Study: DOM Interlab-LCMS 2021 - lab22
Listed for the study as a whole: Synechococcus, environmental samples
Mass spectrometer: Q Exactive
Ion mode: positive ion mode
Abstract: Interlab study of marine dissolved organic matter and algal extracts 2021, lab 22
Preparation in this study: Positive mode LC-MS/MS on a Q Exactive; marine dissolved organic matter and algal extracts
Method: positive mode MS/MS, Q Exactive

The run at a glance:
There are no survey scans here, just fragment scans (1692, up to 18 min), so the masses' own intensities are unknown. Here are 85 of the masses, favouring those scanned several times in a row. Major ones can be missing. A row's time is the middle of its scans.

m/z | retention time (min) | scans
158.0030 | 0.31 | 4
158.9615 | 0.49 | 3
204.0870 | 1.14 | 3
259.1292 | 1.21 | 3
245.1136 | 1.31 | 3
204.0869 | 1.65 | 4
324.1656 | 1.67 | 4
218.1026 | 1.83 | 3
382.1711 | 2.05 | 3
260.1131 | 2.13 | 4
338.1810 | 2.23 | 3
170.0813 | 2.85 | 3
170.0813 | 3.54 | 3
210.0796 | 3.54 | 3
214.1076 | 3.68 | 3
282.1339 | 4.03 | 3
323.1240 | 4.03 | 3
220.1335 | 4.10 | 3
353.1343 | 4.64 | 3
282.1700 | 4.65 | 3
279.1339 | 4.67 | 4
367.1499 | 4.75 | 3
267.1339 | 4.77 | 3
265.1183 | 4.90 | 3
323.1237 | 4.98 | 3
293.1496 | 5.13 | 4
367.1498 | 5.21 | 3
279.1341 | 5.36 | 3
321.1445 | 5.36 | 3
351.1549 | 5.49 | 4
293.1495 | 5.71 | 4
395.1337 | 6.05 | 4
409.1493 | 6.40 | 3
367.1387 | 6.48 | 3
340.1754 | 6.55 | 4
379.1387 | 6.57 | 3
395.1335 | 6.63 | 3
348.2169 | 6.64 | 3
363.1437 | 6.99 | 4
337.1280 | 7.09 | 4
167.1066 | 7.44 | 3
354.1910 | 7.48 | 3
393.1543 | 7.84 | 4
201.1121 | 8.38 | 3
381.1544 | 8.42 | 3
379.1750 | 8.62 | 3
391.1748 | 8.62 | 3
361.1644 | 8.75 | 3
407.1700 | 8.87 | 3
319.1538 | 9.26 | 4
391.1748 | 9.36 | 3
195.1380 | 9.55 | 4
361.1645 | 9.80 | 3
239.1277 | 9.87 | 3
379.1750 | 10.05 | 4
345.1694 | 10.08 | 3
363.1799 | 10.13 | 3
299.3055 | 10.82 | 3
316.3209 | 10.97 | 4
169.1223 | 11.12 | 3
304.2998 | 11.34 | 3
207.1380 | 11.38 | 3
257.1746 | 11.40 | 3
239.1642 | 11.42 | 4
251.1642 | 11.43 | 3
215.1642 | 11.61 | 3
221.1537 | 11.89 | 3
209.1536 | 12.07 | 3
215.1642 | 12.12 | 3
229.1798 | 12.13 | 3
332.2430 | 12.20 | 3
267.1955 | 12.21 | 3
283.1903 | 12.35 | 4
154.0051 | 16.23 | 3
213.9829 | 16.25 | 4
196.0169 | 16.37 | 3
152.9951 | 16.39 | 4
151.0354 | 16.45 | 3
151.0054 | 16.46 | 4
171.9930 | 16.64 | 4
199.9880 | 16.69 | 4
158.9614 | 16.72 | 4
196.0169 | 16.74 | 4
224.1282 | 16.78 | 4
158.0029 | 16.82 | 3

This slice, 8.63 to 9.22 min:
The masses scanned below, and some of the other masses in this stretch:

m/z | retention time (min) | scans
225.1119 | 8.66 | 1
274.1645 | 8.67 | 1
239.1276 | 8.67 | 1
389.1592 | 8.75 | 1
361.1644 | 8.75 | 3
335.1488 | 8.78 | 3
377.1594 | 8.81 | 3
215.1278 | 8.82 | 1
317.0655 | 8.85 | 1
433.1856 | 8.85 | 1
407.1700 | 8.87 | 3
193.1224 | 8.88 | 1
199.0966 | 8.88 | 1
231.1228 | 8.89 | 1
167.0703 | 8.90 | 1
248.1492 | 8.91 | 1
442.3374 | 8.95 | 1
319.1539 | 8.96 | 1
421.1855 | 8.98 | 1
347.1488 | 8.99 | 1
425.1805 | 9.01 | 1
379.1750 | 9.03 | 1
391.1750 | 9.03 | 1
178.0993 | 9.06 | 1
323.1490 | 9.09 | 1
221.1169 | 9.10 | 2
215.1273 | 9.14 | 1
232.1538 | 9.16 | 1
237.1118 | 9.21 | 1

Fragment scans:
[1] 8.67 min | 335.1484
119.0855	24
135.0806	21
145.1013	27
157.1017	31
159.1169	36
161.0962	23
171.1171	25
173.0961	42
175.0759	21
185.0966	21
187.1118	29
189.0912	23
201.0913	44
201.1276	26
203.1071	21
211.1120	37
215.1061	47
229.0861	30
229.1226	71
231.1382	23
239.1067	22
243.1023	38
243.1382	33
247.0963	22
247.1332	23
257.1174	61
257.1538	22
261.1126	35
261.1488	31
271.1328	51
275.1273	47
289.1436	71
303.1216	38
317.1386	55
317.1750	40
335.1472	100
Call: The ion is C18H23O6+.
Peaks:
119.0855 C9H11+
135.0806 C9H11O+
145.1013 C11H13+
157.1017 C12H13+
159.1169 C12H15+
161.0962 C11H13O+
171.1171 C13H15+
173.0961 C12H13O+
175.0759 C11H11O2+
185.0966 C13H13O+
187.1118 C13H15O+
189.0912 C12H13O2+
201.0913 C13H13O2+
201.1276 C14H17O+
203.1071 C13H15O2+
211.1120 C15H15O+
215.1061 C14H15O2+
229.0861 C14H13O3+
229.1226 C15H17O2+
231.1382 C15H19O2+
239.1067 C16H15O2+
243.1023 C15H15O3+ (C3H8O3 lost)
243.1382 C16H19O2+ (C2H4O4 lost)
247.0963 C14H15O4+ (C4H8O2 lost)
247.1332 C15H19O3+ (C3H4O3 lost)
257.1174 C16H17O3+ (C2H6O3 lost)
257.1538 C17H21O2+ (CH2O4 lost)
261.1126 C15H17O4+ (C3H6O2 lost)
261.1488 C16H21O3+ (C2H2O3 lost)
271.1328 C17H19O3+ (CH2O2 + H2O lost)
275.1273 C16H19O4+ (C2H4O2 lost)
289.1436 C17H21O4+ (CH2O2 lost)
317.1386 C18H21O5+ (H2O lost)
335.1472 C18H23O6+ precursor

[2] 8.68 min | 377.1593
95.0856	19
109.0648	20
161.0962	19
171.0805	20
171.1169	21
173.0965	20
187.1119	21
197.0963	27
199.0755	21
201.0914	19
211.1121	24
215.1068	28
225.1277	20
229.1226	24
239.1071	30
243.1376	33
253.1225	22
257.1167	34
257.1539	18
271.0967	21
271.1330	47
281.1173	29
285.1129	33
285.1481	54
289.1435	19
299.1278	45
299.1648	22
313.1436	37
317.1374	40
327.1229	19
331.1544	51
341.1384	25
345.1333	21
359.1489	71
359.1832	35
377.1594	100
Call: The ion is C20H25O7+.
Peaks:
95.0856 C7H11+
109.0648 C7H9O+
161.0962 C11H13O+
171.0805 C12H11O+
171.1169 C13H15+
173.0965 C12H13O+
187.1119 C13H15O+
197.0963 C14H13O+
199.0755 C13H11O2+
201.0914 C13H13O2+
211.1121 C15H15O+
215.1068 C14H15O2+
225.1277 C16H17O+
229.1226 C15H17O2+
239.1071 C16H15O2+
243.1376 C16H19O2+
253.1225 C17H17O2+
257.1167 C16H17O3+
257.1539 C17H21O2+
271.0967 C16H15O4+
271.1330 C17H19O3+
281.1173 C18H17O3+
285.1129 C17H17O4+ (C3H8O3 lost)
285.1481 C18H21O3+ (C2H4O4 lost)
289.1435 C17H21O4+ (C3H4O3 lost)
299.1278 C18H19O4+ (C2H6O3 lost)
299.1648 C19H23O3+ (CH2O4 lost)
313.1436 C19H21O4+ (CH2O2 + H2O lost)
317.1374 C18H21O5+ (C2H4O2 lost)
327.1229 C19H19O5+
331.1544 C19H23O5+ (CH2O2 lost)
341.1384 C20H21O5+ (2 H2O lost)
345.1333 C19H21O6+ (CH4O lost)
359.1489 C20H23O6+ (H2O lost)
377.1594 C20H25O7+ precursor

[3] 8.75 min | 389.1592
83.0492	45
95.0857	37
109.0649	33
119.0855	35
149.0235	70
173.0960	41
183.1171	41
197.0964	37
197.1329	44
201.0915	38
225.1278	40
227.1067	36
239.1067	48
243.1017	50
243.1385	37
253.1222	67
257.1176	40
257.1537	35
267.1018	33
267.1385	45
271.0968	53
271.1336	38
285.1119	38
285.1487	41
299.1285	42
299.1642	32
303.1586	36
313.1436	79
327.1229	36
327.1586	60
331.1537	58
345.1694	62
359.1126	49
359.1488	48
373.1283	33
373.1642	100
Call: Ion formula probably C21H25O7+.
Peaks:
83.0492 C5H7O+
95.0857 C7H11+
109.0649 C7H9O+
119.0855 C9H11+
149.0235 C8H5O3+
173.0960 C12H13O+
183.1171 C14H15+
197.0964 C14H13O+
197.1329 C15H17+
201.0915 C13H13O2+
225.1278 C16H17O+
227.1067 C15H15O2+
239.1067 C16H15O2+
243.1017 C15H15O3+
243.1385 C16H19O2+
253.1222 C17H17O2+
257.1176 C16H17O3+
257.1537 C17H21O2+
267.1018 C17H15O3+
267.1385 C18H19O2+
271.0968 C16H15O4+
271.1336 C17H19O3+
285.1119 C17H17O4+
285.1487 C18H21O3+
299.1285 C18H19O4+ (C3H6O3 lost)
299.1642 C19H23O3+ (C2H2O4 lost)
303.1586 C18H23O4+ (C3H2O3 lost)
313.1436 C19H21O4+ (C2H4O3 lost)
327.1229 C19H19O5+ (C2H6O2 lost)
327.1586 C20H23O4+ (CH2O3 lost)
331.1537 C19H23O5+ (C2H2O2 lost)
345.1694 C20H25O5+ (CO2 lost)
359.1126 C19H19O7+ (C2H6 lost)
359.1488 C20H23O6+ (CH2O lost)
373.1283 C20H21O7+ (CH4 lost)

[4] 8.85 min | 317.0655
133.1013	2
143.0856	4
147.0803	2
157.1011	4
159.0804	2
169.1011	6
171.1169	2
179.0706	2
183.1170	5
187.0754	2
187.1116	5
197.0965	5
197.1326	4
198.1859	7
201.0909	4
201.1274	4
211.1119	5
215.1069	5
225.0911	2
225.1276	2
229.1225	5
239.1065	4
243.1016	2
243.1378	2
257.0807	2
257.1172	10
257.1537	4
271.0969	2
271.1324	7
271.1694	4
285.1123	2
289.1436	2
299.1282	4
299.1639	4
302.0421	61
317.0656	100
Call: The ion is C16H13O7+.
Peaks:
201.0909 C13H13O2+
302.0421 C15H10O7+•
317.0656 C16H13O7+ precursor

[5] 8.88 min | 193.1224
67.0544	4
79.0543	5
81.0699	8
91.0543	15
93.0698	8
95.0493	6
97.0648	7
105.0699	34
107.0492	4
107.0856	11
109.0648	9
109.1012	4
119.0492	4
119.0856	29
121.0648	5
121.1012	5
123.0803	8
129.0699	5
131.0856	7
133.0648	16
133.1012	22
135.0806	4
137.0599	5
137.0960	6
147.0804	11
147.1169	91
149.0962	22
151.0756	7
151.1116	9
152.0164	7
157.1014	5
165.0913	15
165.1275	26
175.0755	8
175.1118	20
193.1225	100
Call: The ion is C12H17O2+.
Peaks:
67.0544 C5H7+
79.0543 C6H7+
81.0699 C6H9+
91.0543 C7H7+
93.0698 C7H9+
95.0493 C6H7O+ (C6H10O lost)
97.0648 C6H9O+ (C6H8O lost)
105.0699 C8H9+ (C4H8O2 lost)
107.0492 C7H7O+ (C5H10O lost)
107.0856 C8H11+ (C4H6O2 lost)
109.0648 C7H9O+ (C5H8O lost)
109.1012 C8H13+ (C4H4O2 lost)
119.0492 C8H7O+ (C4H10O lost)
119.0856 C9H11+ (C3H6O2 lost)
121.0648 C8H9O+ (C4H8O lost)
121.1012 C9H13+ (C3H4O2 lost)
123.0803 C8H11O+ (C4H6O lost)
129.0699 C10H9+
131.0856 C10H11+ (C2H6O2 lost)
133.0648 C9H9O+ (C3H8O lost)
133.1012 C10H13+ (C2H4O2 lost)
135.0806 C9H11O+ (C3H6O lost)
137.0599 C8H9O2+ (C4H8 lost)
137.0960 C9H13O+ (C3H4O lost)
147.0804 C10H11O+ (C2H6O lost)
147.1169 C11H15+ (CH2O2 lost)
149.0962 C10H13O+ (C2H4O lost)
151.0756 C9H11O2+ (C3H6 lost)
151.1116 C10H15O+ (C2H2O lost)
157.1014 C12H13+ (2 H2O lost)
165.0913 C10H13O2+ (C2H4 lost)
165.1275 C11H17O+ (CO lost)
175.1118 C12H15O+ (H2O lost)
193.1225 C12H17O2+ precursor

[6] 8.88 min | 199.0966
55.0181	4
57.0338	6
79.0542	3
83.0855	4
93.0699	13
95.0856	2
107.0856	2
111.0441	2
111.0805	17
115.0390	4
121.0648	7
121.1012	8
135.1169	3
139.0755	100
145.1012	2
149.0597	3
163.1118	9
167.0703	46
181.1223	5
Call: Ion C10H15O4+, likely [M+H]+ of C10H14O4; structure open.
Peaks:
57.0338 C3H5O+
83.0855 C6H11+
93.0699 C7H9+
111.0805 C7H11O+ (C3H4O3 lost)
115.0390 C5H7O3+ (C5H8O lost)
121.0648 C8H9O+ (C2H6O3 lost)
121.1012 C9H13+ (CH2O4 lost)
139.0755 C8H11O2+ (C2H4O2 lost)
167.0703 C9H11O3+ (CH4O lost)

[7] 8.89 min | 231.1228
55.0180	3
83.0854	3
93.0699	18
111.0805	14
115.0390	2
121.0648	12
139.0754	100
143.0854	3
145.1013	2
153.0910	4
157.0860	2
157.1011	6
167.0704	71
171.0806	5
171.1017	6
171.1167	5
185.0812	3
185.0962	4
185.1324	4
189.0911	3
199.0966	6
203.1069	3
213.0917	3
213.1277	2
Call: Ion C11H19O5+, likely [M+H]+ of C11H18O5; structure open.
Possible structures for C11H18O5 [M+H]+ (probability):
dimethyl 4-oxononanedioate, COC(=O)CCCCC(=O)CCC(=O)OC, p=0.18
none of these, p=0.82
Peaks:
93.0699 C7H9+
111.0805 C7H11O+
121.0648 C8H9O+
139.0754 C8H11O2+ (C3H8O3 lost)
153.0910 C9H13O2+ (C2H6O3 lost)
167.0704 C9H11O3+
171.1017 C9H15O3+ (C2H4O2 lost)
199.0966 C10H15O4+ (CH4O lost)

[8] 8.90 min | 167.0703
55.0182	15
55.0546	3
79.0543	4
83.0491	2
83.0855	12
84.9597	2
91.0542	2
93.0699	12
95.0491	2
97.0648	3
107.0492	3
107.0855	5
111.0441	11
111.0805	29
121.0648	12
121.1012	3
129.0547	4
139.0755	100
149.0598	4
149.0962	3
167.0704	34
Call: The ion is C9H11O3+.
Peaks:
55.0182 C3H3O+
79.0543 C6H7+ (C3H4O3 lost)
83.0855 C6H11+ (C3O3 lost)
93.0699 C7H9+ (C2H2O3 lost)
111.0441 C6H7O2+ (C3H4O lost)
111.0805 C7H11O+ (C2O2 lost)
121.0648 C8H9O+ (CH2O2 lost)
129.0547 C6H9O3+ (C3H2 lost)
139.0755 C8H11O2+ (CO lost)
167.0704 C9H11O3+ precursor

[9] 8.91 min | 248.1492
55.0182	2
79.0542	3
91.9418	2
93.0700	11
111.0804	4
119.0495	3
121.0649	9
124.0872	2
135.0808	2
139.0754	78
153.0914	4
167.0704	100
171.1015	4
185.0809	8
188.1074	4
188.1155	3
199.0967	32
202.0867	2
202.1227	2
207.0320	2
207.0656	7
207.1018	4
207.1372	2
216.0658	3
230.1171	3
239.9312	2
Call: Comes out with scan 7, and together they fit one molecule, C11H18O5, as [M+H]+ there and [M+NH4]+ here. The ion is then C11H22NO5+.
Peaks:
93.0700 C7H9+
121.0649 C8H9O+
139.0754 C8H11O2+
167.0704 C9H11O3+
171.1015 C9H15O3+ (C2H7NO2 lost)
185.0809 C9H13O4+
199.0967 C10H15O4+

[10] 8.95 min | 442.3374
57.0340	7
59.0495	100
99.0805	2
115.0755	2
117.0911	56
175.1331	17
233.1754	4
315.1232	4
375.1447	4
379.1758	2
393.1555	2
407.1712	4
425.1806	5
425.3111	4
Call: Likely PPG (7), CC(O)COC(C)COC(C)COC(C)COC(C)COC(C)COC(C)CO (C21H44O8, [M+NH4]+). Class: Organooxygen compounds.
Possible structures for C21H44O8 [M+NH4]+ (probability):
PPG (7), CC(O)COC(C)COC(C)COC(C)COC(C)COC(C)COC(C)CO, p=0.84
CC(O)COCC(C)OCC(C)OCC(C)OCC(C)OCC(C)OCC(C)O, p=0.03
none of these, p=0.13
Peaks:
57.0340 C3H5O+
59.0495 C3H7O+
117.0911 C6H13O2+
175.1331 C9H19O3+
233.1754 C12H25O4+
425.3111 C21H45O8+ (NH3 lost)

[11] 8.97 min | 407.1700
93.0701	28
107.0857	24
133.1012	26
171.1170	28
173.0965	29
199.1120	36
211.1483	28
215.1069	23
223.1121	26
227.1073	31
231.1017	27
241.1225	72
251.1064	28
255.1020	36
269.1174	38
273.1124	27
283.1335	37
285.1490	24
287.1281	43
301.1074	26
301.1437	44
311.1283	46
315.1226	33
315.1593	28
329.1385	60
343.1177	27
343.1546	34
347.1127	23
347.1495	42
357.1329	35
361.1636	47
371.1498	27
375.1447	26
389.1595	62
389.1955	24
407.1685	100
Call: Ion C21H27O8+, likely [M+H]+ of C21H26O8; structure open.
Possible structures for C21H26O8 [M+H]+ (probability):
Ailantinol A, COC(=O)C(C)C1CC(=O)OC2CC3C(C)=CC(=O)C(O)C3(C)C3C(=O)OCC213, p=0.27
COC(=O)C(C)=C1CCC23C4CC(C(C)(C)C)C25C(OC(=O)C5O)OC13C(=O)O4, p=0.04
COC(=O)CC1C(C)C(=O)OC2CC3C(C)=CC(=O)C(O)C3(C)C3C(=O)OCC213, p=0.04
none of these, p=0.65
Peaks:
93.0701 C7H9+
107.0857 C8H11+
133.1012 C10H13+
171.1170 C13H15+
173.0965 C12H13O+
199.1120 C14H15O+
211.1483 C16H19+
215.1069 C14H15O2+
223.1121 C16H15O+
227.1073 C15H15O2+
231.1017 C14H15O3+
241.1225 C16H17O2+
255.1020 C16H15O3+
269.1174 C17H17O3+
273.1124 C16H17O4+
283.1335 C18H19O3+
285.1490 C18H21O3+
287.1281 C17H19O4+
301.1074 C17H17O5+
301.1437 C18H21O4+
311.1283 C19H19O4+
315.1226 C18H19O5+ (C3H8O3 lost)
315.1593 C19H23O4+ (C2H4O4 lost)
329.1385 C19H21O5+ (C2H6O3 lost)
343.1177 C19H19O6+
343.1546 C20H23O5+ (CH2O2 + H2O lost)
347.1127 C18H19O7+ (C3H8O lost)
347.1495 C19H23O6+ (C2H4O2 lost)
357.1329 C20H21O6+
361.1636 C20H25O6+ (CH2O2 lost)
371.1498 C21H23O6+ (2 H2O lost)
375.1447 C20H23O7+ (CH4O lost)
389.1595 C21H25O7+ (H2O lost)
407.1685 C21H27O8+ precursor

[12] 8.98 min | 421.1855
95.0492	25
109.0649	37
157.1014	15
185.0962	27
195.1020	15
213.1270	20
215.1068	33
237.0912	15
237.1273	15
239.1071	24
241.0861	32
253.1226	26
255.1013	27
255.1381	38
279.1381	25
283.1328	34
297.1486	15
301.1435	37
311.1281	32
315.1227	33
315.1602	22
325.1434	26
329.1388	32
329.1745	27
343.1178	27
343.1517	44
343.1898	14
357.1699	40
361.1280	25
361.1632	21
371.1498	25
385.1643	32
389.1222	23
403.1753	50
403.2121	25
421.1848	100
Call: Ion C22H29O8+, likely [M+H]+ of C22H28O8; structure open.
Peaks:
95.0492 C6H7O+
109.0649 C7H9O+
157.1014 C12H13+
185.0962 C13H13O+
195.1020 C11H15O3+
213.1270 C15H17O+
215.1068 C14H15O2+
237.1273 C17H17O+
239.1071 C16H15O2+
241.0861 C15H13O3+
253.1226 C17H17O2+
255.1013 C16H15O3+
255.1381 C17H19O2+
279.1381 C19H19O2+
283.1328 C18H19O3+
297.1486 C19H21O3+
301.1435 C18H21O4+
311.1281 C19H19O4+
315.1227 C18H19O5+
315.1602 C19H23O4+
325.1434 C20H21O4+
329.1388 C19H21O5+ (C3H8O3 lost)
329.1745 C20H25O4+ (C2H4O4 lost)
343.1178 C19H19O6+
343.1898 C21H27O4+ (CH2O4 lost)
357.1699 C21H25O5+ (CH2O2 + H2O lost)
361.1280 C19H21O7+ (C3H8O lost)
371.1498 C21H23O6+
385.1643 C22H25O6+ (2 H2O lost)
403.1753 C22H27O7+ (H2O lost)
421.1848 C22H29O8+ precursor

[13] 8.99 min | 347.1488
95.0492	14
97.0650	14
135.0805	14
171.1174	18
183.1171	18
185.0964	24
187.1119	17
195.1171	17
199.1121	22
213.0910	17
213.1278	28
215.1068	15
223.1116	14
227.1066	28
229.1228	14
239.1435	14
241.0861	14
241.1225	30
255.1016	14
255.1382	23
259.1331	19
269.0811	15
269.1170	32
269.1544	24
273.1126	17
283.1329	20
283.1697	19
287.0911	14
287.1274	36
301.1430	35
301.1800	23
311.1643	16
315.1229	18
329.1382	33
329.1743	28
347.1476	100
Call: The ion is C19H23O6+. A better scan would help confirm this.
Peaks:
95.0492 C6H7O+
97.0650 C6H9O+
135.0805 C9H11O+
171.1174 C13H15+
183.1171 C14H15+
185.0964 C13H13O+
187.1119 C13H15O+
195.1171 C15H15+
199.1121 C14H15O+
213.0910 C14H13O2+
213.1278 C15H17O+
215.1068 C14H15O2+
223.1116 C16H15O+
227.1066 C15H15O2+
229.1228 C15H17O2+
239.1435 C17H19O+
241.0861 C15H13O3+
241.1225 C16H17O2+
255.1016 C16H15O3+ (C3H8O3 lost)
255.1382 C17H19O2+ (C2H4O4 lost)
259.1331 C16H19O3+ (C3H4O3 lost)
269.0811 C16H13O4+
269.1170 C17H17O3+ (C2H6O3 lost)
269.1544 C18H21O2+ (CH2O4 lost)
273.1126 C16H17O4+ (C3H6O2 lost)
283.1329 C18H19O3+ (CH2O2 + H2O lost)
287.0911 C16H15O5+ (C3H8O lost)
287.1274 C17H19O4+ (C2H4O2 lost)
301.1430 C18H21O4+ (CH2O2 lost)
315.1229 C18H19O5+ (CH4O lost)
329.1382 C19H21O5+ (H2O lost)
347.1476 C19H23O6+ precursor

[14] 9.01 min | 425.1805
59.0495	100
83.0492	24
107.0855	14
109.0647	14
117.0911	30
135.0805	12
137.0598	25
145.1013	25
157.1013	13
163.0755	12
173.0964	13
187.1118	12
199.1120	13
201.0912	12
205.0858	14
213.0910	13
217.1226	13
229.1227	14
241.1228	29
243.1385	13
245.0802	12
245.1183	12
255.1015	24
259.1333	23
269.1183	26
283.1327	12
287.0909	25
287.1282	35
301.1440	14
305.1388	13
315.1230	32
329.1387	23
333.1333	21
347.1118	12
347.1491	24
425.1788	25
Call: Ion C21H29O9+, likely [M+H]+ of C21H28O9; structure open.
Possible structures for C21H28O9 [M+H]+ (probability):
COC(C)C1(O)CC2(OC1=O)C1OC1C13OC(C)(C)C4C(OC(=O)C41)C(OC)C23C (in silico), p=0.12
COC(C)C1(O)CC2(OC1=O)C1OC1C1C3C(=O)OC(C(OC)C12C)C31OC1(C)C (in silico), p=0.04
none of these, p=0.84
Peaks:
59.0495 C3H7O+
83.0492 C5H7O+
107.0855 C8H11+
109.0647 C7H9O+
117.0911 C6H13O2+
135.0805 C9H11O+
137.0598 C8H9O2+
145.1013 C11H13+
157.1013 C12H13+
163.0755 C10H11O2+
173.0964 C12H13O+
187.1118 C13H15O+
199.1120 C14H15O+
201.0912 C13H13O2+
205.0858 C12H13O3+
213.0910 C14H13O2+
217.1226 C14H17O2+
229.1227 C15H17O2+
241.1228 C16H17O2+
243.1385 C16H19O2+
245.0802 C14H13O4+
245.1183 C15H17O3+
259.1333 C16H19O3+
283.1327 C18H19O3+
287.1282 C17H19O4+
301.1440 C18H21O4+
305.1388 C17H21O5+
315.1230 C18H19O5+
329.1387 C19H21O5+
333.1333 C18H21O6+ (C3H8O3 lost)
347.1118 C18H19O7+
347.1491 C19H23O6+ (C2H6O3 lost)
425.1788 C21H29O9+ precursor

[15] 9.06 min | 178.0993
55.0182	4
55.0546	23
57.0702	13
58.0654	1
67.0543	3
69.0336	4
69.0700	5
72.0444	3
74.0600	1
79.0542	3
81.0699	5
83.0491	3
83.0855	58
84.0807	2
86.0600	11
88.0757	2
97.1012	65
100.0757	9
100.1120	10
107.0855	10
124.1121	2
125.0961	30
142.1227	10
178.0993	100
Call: Tentatively 8-chlorooctanamide, NC(=O)CCCCCCCCl (C8H16ClNO, [M+H]+). Class: Fatty Acyls.
Possible structures for C8H16ClNO [M+H]+ (probability):
8-chlorooctanamide, NC(=O)CCCCCCCCl, p=0.63
none of these, p=0.37
Peaks:
55.0182 C3H3O+
55.0546 C4H7+
57.0702 C4H9+
67.0543 C5H7+
69.0336 C4H5O+
69.0700 C5H9+
79.0542 C6H7+
81.0699 C6H9+
83.0491 C5H7O+
83.0855 C6H11+ (C2H6ClNO lost)
86.0600 C4H8NO+ (C4H9Cl lost)
97.1012 C7H13+ (CH4ClNO lost)
100.0757 C5H10NO+ (C3H7Cl lost)
100.1120 C6H14N+ (C2H3ClO lost)
142.1227 C8H16NO+ (HCl lost)
178.0993 C8H17ClNO+ precursor

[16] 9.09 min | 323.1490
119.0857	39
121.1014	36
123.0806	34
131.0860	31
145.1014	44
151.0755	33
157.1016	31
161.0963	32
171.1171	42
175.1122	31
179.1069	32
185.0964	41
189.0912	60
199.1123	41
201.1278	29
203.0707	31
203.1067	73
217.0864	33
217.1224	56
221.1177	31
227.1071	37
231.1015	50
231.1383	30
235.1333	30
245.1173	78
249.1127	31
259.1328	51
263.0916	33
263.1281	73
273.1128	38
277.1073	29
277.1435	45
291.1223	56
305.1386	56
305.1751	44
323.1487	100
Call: Ion C17H23O6+, likely [M+H]+ of C17H22O6; structure open.
Peaks:
119.0857 C9H11+
121.1014 C9H13+
123.0806 C8H11O+
131.0860 C10H11+
145.1014 C11H13+
151.0755 C9H11O2+
157.1016 C12H13+
161.0963 C11H13O+
171.1171 C13H15+
175.1122 C12H15O+
179.1069 C11H15O2+
185.0964 C13H13O+
189.0912 C12H13O2+
199.1123 C14H15O+
201.1278 C14H17O+
203.0707 C12H11O3+
203.1067 C13H15O2+
217.0864 C13H13O3+
217.1224 C14H17O2+
221.1177 C13H17O3+
227.1071 C15H15O2+
231.1015 C14H15O3+ (C3H8O3 lost)
231.1383 C15H19O2+ (C2H4O4 lost)
235.1333 C14H19O3+ (C3H4O3 lost)
245.1173 C15H17O3+ (C2H6O3 lost)
249.1127 C14H17O4+ (C3H6O2 lost)
259.1328 C16H19O3+ (CH2O2 + H2O lost)
263.0916 C14H15O5+ (C3H8O lost)
263.1281 C15H19O4+ (C2H4O2 lost)
273.1128 C16H17O4+
277.1073 C15H17O5+ (C2H6O lost)
277.1435 C16H21O4+ (CH2O2 lost)
291.1223 C16H19O5+ (CH4O lost)
305.1386 C17H21O5+ (H2O lost)
323.1487 C17H23O6+ precursor

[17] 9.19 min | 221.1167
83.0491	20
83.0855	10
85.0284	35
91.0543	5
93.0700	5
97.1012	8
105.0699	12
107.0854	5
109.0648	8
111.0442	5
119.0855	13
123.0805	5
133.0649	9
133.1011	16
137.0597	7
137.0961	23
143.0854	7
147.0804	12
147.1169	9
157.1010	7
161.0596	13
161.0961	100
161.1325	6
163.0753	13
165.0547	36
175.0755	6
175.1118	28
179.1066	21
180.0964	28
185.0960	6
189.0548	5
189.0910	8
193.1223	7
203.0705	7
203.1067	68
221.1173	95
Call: The ion is C13H17O3+.
Peaks:
83.0491 C5H7O+
83.0855 C6H11+
85.0284 C4H5O2+
91.0543 C7H7+
93.0700 C7H9+
97.1012 C7H13+
105.0699 C8H9+
107.0854 C8H11+
109.0648 C7H9O+
111.0442 C6H7O2+
119.0855 C9H11+
123.0805 C8H11O+ (C5H6O2 lost)
133.0649 C9H9O+ (C4H8O2 lost)
133.1011 C10H13+ (C3H4O3 lost)
137.0597 C8H9O2+ (C5H8O lost)
137.0961 C9H13O+ (C4H4O2 lost)
143.0854 C11H11+ (C2H6O3 lost)
147.0804 C10H11O+ (C3H6O2 lost)
147.1169 C11H15+ (C2H2O3 lost)
157.1010 C12H13+ (CH2O2 + H2O lost)
161.0596 C10H9O2+ (C3H8O lost)
161.0961 C11H13O+ (C2H4O2 lost)
163.0753 C10H11O2+ (C3H6O lost)
165.0547 C9H9O3+ (C4H8 lost)
175.0755 C11H11O2+ (C2H6O lost)
175.1118 C12H15O+ (CH2O2 lost)
179.1066 C11H15O2+ (C2H2O lost)
185.0960 C13H13O+ (2 H2O lost)
189.0910 C12H13O2+ (CH4O lost)
193.1223 C12H17O2+ (CO lost)
203.1067 C13H15O2+ (H2O lost)
221.1173 C13H17O3+ precursor

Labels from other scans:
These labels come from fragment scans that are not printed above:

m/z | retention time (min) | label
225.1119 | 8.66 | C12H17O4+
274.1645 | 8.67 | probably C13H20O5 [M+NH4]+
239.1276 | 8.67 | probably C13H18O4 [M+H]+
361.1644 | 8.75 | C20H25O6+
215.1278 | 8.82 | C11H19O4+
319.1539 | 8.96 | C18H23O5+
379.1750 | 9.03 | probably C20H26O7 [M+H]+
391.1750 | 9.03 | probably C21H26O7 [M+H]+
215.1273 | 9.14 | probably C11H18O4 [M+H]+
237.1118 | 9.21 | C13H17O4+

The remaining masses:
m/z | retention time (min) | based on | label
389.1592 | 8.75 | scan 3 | tentatively C21H25O7+
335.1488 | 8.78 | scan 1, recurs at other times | C18H23O6+ (perhaps background, or a peak's tail)
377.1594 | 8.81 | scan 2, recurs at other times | C20H25O7+ (perhaps background, or a peak's tail)
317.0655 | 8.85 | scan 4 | C16H13O7+
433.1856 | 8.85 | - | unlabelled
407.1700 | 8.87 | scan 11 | probably C21H26O8 [M+H]+
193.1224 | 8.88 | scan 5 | C12H17O2+
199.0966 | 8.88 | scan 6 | probably C10H14O4 [M+H]+
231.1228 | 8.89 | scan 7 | probably C11H18O5 [M+H]+
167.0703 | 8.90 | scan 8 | C9H11O3+
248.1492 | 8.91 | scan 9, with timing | probably [M+NH4]+ of the molecule that gives 231.1228 (C11H18O5)
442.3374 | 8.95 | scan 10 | likely PPG (7), C21H44O8 [M+NH4]+, usually a lab contaminant
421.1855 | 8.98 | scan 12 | probably C22H28O8 [M+H]+
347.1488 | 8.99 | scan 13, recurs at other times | probably C19H23O6+ (perhaps background, or a peak's tail)
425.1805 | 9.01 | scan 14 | probably C21H28O9 [M+H]+
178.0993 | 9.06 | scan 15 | tentatively 8-chlorooctanamide, C8H16ClNO [M+H]+
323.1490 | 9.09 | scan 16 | probably C17H22O6 [M+H]+
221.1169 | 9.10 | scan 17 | C13H17O3+
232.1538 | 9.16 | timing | probably [M+NH4]+ of the molecule that gives 215.1273 (C11H18O4)

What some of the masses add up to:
- At 8.89 min, 2 masses probably come from one molecule, C11H18O5: 231.1228 [M+H]+ and 248.1492 [M+NH4]+.
- At 9.14 min, 2 masses probably come from one molecule, C11H18O4: 215.1273 [M+H]+ and 232.1538 [M+NH4]+.